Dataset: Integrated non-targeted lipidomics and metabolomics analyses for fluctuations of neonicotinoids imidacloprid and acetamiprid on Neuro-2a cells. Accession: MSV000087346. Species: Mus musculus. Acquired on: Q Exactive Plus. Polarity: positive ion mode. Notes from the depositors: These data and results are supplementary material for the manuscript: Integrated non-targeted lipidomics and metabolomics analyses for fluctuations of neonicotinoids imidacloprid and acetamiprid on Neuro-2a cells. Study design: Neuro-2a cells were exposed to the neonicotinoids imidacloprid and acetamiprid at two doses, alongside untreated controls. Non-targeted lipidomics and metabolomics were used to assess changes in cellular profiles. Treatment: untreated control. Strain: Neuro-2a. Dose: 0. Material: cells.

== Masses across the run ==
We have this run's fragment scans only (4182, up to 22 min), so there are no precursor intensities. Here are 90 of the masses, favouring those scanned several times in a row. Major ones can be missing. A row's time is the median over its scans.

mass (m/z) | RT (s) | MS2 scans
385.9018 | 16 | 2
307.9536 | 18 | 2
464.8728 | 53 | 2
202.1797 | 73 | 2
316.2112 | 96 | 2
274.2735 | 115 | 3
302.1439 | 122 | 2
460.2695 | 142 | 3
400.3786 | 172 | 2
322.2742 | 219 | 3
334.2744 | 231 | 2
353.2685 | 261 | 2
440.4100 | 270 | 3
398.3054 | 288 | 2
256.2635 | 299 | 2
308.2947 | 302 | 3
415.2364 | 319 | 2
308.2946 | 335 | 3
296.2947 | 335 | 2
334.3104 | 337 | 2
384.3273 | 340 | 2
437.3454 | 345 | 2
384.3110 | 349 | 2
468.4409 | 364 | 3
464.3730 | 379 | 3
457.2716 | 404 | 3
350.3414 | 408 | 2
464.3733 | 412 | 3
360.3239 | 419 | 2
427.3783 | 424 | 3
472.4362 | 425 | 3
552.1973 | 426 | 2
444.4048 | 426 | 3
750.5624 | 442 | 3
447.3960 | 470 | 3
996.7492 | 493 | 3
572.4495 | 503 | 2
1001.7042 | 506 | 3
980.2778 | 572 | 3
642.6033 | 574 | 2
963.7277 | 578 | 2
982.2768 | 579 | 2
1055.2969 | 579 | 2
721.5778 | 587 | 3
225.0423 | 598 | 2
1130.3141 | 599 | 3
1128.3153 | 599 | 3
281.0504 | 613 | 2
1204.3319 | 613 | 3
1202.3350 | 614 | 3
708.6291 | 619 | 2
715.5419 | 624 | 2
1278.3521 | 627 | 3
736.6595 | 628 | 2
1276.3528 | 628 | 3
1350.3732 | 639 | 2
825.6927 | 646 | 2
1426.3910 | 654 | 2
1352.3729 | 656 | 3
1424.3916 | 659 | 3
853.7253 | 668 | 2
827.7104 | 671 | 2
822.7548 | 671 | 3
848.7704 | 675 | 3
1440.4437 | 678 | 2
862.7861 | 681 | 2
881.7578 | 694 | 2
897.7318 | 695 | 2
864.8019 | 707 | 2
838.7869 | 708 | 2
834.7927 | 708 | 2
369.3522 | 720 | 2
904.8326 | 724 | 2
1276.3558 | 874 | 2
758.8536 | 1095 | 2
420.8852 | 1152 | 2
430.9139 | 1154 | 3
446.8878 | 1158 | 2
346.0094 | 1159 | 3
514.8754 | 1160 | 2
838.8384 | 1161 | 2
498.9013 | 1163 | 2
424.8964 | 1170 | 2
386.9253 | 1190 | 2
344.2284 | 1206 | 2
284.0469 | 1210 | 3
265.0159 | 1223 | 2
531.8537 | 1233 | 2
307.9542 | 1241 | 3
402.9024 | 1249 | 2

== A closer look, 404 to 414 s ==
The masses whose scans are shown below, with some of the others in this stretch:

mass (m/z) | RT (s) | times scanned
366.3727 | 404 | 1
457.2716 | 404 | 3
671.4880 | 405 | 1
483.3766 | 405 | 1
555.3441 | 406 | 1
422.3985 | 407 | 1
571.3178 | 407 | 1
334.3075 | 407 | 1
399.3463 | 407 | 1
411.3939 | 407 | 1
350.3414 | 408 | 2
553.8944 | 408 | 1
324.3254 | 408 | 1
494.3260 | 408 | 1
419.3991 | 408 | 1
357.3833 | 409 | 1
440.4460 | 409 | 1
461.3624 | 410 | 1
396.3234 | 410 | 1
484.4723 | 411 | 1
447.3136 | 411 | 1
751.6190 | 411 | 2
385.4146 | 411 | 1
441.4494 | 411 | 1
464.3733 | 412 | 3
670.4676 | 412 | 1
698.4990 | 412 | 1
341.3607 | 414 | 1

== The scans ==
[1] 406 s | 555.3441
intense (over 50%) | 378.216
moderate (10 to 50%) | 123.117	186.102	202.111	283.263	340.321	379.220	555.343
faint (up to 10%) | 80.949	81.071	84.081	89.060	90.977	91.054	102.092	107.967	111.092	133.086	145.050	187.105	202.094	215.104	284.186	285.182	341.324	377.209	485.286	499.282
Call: Small ions: 102.092 C5H12NO+.

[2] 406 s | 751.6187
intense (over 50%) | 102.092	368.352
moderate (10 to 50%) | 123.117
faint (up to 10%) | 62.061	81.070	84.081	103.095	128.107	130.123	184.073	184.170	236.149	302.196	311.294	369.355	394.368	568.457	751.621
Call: Small ions: 102.092 C5H12NO+, 84.081 C5H10N+.

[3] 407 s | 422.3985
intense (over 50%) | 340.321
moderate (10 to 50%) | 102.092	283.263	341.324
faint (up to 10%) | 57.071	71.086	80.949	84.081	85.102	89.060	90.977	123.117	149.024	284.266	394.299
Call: The ion is C27H52NO2+. (p = 0.96).
Annotated peaks:
  340.321: C21H42NO2+ (C6H10 lost)
  283.263: C18H35O2+
  102.092: C5H12NO+

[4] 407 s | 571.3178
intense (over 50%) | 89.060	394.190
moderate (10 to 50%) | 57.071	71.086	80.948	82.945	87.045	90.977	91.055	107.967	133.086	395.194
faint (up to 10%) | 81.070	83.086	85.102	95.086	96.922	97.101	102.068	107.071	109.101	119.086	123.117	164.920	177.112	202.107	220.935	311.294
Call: Small ions: 119.086 C9H11+, 109.101 C8H13+, 107.071 C4H11O3+, 97.101 C7H13+, 95.086 C7H11+, 91.055 C7H7+, 89.060 C4H9O2+, 87.045 C4H7O2+, 85.102 C6H13+, 83.086 C6H11+, 81.070 C6H9+, 71.086 C5H11+, 57.071 C4H9+.

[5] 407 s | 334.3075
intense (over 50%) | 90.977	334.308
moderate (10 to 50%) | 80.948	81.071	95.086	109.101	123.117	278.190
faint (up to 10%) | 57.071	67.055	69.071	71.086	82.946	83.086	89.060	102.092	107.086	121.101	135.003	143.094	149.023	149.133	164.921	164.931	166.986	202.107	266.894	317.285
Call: Small ions: 121.101 C9H13+, 109.101 C8H13+, 107.086 C8H11+, 102.092 C5H12NO+, 95.086 C7H11+, 89.060 C4H9O2+, 81.071 C6H9+, 71.086 C5H11+, 57.071 C4H9+.

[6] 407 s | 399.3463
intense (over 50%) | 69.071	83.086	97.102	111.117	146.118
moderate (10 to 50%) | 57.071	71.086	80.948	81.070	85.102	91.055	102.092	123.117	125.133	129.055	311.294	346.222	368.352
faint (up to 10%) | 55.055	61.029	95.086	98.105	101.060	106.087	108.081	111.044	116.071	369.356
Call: C24H47O4+; most likely C24H46O4 as [M+H]+. No structure assigned. (p = 0.86).
Annotated peaks:
  311.294: C20H39O2+ (C4H8O2 lost)
  129.055: C6H9O3+
  125.133: C9H17+
  111.117: C8H15+
  111.044: C6H7O2+
  101.060: C5H9O2+
  97.102: C7H13+
  95.086: C7H11+
  91.055: C7H7+
  85.102: C6H13+
  83.086: C6H11+
  81.070: C6H9+
  71.086: C5H11+
  69.071: C5H9+
  61.029: C2H5O2+
  57.071: C4H9+
  55.055: C4H7+

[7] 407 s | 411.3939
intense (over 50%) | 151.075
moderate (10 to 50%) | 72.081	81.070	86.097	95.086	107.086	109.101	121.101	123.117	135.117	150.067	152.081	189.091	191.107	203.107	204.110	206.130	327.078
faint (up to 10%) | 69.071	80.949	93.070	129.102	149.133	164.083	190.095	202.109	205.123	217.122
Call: Formula candidates: C25H51N2O2+, score 0.58. Top candidate: [M+H]+ of C25H50N2O2. If C25H51N2O2+: fragments: 151.075 C9H11O2+, 149.133 C11H17+, 135.117 C10H15+, 129.102 C6H13N2O+, 121.101 C9H13+, 109.101 C8H13+, 107.086 C8H11+, 95.086 C7H11+, 93.070 C7H9+, 86.097 C5H12N+, 81.070 C6H9+, 72.081 C4H10N+, 69.071 C5H9+. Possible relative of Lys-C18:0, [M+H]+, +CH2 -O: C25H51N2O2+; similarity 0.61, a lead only.

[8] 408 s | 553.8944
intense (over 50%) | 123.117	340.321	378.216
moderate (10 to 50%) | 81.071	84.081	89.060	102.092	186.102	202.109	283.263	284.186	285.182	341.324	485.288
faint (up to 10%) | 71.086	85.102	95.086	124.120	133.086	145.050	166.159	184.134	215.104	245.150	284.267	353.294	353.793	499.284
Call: Small ions: 166.159 C11H20N+, 102.092 C5H12NO+, 89.060 C4H9O2+, 84.081 C5H10N+, 81.071 C6H9+.

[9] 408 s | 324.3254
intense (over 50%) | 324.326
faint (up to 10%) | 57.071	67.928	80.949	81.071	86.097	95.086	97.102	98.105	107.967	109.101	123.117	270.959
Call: The ion is C21H42NO+. A better scan would help confirm this.

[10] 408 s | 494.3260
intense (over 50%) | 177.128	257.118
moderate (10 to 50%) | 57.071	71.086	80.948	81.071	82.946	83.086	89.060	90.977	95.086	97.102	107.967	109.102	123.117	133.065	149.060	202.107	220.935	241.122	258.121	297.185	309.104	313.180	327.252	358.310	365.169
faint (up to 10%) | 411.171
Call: Formula candidates: C31H44NO4+, score 0.75. If C31H44NO4+: assigned ions: 358.310 C24H40NO+, 313.180 C20H25O3+, 297.185 C20H25O2+, 257.118 C16H17O3+, 241.122 C16H17O2+, 202.107 C9H16NO4+, 177.128 C12H17O+, 149.060 C9H9O2+, 133.065 C9H9O+, 109.102 C8H13+, 97.102 C7H13+, 95.086 C7H11+, 83.086 C6H11+, 81.071 C6H9+, 71.086 C5H11+, 57.071 C4H9+.

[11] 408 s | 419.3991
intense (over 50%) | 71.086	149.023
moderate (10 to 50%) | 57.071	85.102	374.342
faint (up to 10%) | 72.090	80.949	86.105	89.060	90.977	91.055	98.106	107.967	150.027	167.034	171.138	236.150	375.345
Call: Losses from the precursor: C2H7N to 374.342. Small ions: 91.055 C7H7+, 85.102 C6H13+, 71.086 C5H11+, 57.071 C4H9+.

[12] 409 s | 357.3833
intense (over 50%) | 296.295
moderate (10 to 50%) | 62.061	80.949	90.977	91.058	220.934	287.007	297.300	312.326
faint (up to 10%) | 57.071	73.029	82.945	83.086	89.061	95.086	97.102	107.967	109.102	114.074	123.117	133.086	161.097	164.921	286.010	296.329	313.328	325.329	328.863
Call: Losses from the precursor: C2H7N to 312.326. Small ions: 97.102 C7H13+, 89.061 C4H9O2+, 83.086 C6H11+, 73.029 C3H5O2+, 62.061 C2H8NO+.

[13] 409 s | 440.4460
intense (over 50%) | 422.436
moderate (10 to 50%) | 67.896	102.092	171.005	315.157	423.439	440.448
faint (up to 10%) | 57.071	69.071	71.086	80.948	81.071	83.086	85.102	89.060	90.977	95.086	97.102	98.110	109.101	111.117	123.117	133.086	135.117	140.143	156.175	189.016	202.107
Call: Tentative composition C28H58NO2+. (p = 0.76).
Annotated peaks:
  440.448: precursor
  422.436: C28H56NO+ (H2O lost)
  156.175: C10H22N+
  140.143: C9H18N+
  135.117: C10H15+
  109.101: C8H13+
  102.092: C5H12NO+
  97.102: C7H13+
  95.086: C7H11+
  85.102: C6H13+
  83.086: C6H11+
  81.071: C6H9+
  71.086: C5H11+
  69.071: C5H9+
  57.071: C4H9+

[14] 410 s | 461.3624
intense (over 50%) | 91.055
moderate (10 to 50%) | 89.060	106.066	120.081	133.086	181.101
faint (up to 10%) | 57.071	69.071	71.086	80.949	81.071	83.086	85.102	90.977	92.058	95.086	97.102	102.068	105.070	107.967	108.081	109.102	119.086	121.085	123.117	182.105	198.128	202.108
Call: Small ions: 120.081 C8H10N+, 106.066 C7H8N+, 95.086 C7H11+, 91.055 C7H7+, 89.060 C4H9O2+, 81.071 C6H9+.

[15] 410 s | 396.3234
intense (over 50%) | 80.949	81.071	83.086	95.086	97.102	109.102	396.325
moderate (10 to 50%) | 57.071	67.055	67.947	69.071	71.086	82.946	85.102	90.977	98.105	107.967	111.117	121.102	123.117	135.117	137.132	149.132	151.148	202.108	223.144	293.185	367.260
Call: The ion is C25H43NNaO+. Another ion of the same compound would help confirm this. (p = 0.93).
Annotated peaks:
  396.325: precursor
  151.148: C11H19+
  149.132: C11H17+
  137.132: C10H17+
  135.117: C10H15+
  121.102: C9H13+
  111.117: C8H15+
  109.102: C8H13+
  97.102: C7H13+
  95.086: C7H11+
  85.102: C6H13+
  83.086: C6H11+
  81.071: C6H9+
  71.086: C5H11+
  69.071: C5H9+
  67.055: C5H7+
  57.071: C4H9+

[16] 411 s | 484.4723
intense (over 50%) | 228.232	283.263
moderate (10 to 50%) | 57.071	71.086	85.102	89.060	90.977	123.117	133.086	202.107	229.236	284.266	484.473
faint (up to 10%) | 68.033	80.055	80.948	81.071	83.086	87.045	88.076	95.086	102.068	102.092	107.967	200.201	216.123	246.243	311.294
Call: Tentative composition C30H62NO3+. (p = 0.80).
Annotated peaks:
  484.473: precursor
  311.294: C20H39O2+
  283.263: C18H35O2+
  246.243: C14H32NO2+
  228.232: C14H30NO+
  200.201: C12H26NO+
  102.092: C5H12NO+
  95.086: C7H11+
  88.076: C4H10NO+
  87.045: C4H7O2+
  85.102: C6H13+
  83.086: C6H11+
  81.071: C6H9+
  71.086: C5H11+
  57.071: C4H9+

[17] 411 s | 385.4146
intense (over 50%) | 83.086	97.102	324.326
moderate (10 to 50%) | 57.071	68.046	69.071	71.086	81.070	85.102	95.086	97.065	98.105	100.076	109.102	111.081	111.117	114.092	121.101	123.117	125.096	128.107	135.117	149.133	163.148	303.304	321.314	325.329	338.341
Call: Small ions: 163.148 C12H19+, 149.133 C11H17+, 135.117 C10H15+, 121.101 C9H13+, 114.092 C6H12NO+, 111.117 C8H15+, 111.081 C7H11O+, 109.102 C8H13+, 100.076 C5H10NO+, 97.102 C7H13+, 97.065 C6H9O+, 95.086 C7H11+, 85.102 C6H13+, 83.086 C6H11+, 81.070 C6H9+, 71.086 C5H11+, 69.071 C5H9+, 57.071 C4H9+. Formula candidates: C24H53N2O+, score 0.16.

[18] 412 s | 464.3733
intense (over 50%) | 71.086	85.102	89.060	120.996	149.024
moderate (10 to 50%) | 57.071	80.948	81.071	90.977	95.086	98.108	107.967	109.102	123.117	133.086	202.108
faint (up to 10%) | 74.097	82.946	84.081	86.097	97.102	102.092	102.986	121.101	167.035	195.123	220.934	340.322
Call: The ion is C28H50NO4+. (p = 1.00).
Annotated peaks:
  202.108: C9H16NO4+
  149.024: C8H5O3+
  121.101: C9H13+
  109.102: C8H13+
  97.102: C7H13+
  95.086: C7H11+
  85.102: C6H13+
  81.071: C6H9+
  71.086: C5H11+
  57.071: C4H9+

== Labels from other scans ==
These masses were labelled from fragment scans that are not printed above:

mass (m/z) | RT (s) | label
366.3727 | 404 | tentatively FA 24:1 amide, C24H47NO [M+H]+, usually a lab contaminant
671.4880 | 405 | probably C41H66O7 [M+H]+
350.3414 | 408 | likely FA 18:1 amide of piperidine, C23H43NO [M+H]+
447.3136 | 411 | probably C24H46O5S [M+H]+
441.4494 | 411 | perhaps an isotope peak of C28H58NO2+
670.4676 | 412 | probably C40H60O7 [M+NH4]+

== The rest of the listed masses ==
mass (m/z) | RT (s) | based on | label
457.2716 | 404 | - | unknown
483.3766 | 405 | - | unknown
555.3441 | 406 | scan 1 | unknown
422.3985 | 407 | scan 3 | C27H52NO2+
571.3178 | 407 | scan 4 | unknown
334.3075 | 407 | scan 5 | unknown
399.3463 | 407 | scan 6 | probably C24H46O4 [M+H]+
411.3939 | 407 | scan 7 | unknown
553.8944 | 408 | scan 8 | unknown
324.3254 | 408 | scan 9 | probably C21H42NO+
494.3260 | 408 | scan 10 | unknown
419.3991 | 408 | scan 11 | unknown
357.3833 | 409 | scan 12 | unknown
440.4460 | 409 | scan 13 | tentatively C28H58NO2+
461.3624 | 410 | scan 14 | unknown
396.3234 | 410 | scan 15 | probably C25H43NNaO+
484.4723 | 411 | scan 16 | tentatively C30H62NO3+
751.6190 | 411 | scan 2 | unknown
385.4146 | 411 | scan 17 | unknown
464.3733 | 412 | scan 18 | C28H50NO4+
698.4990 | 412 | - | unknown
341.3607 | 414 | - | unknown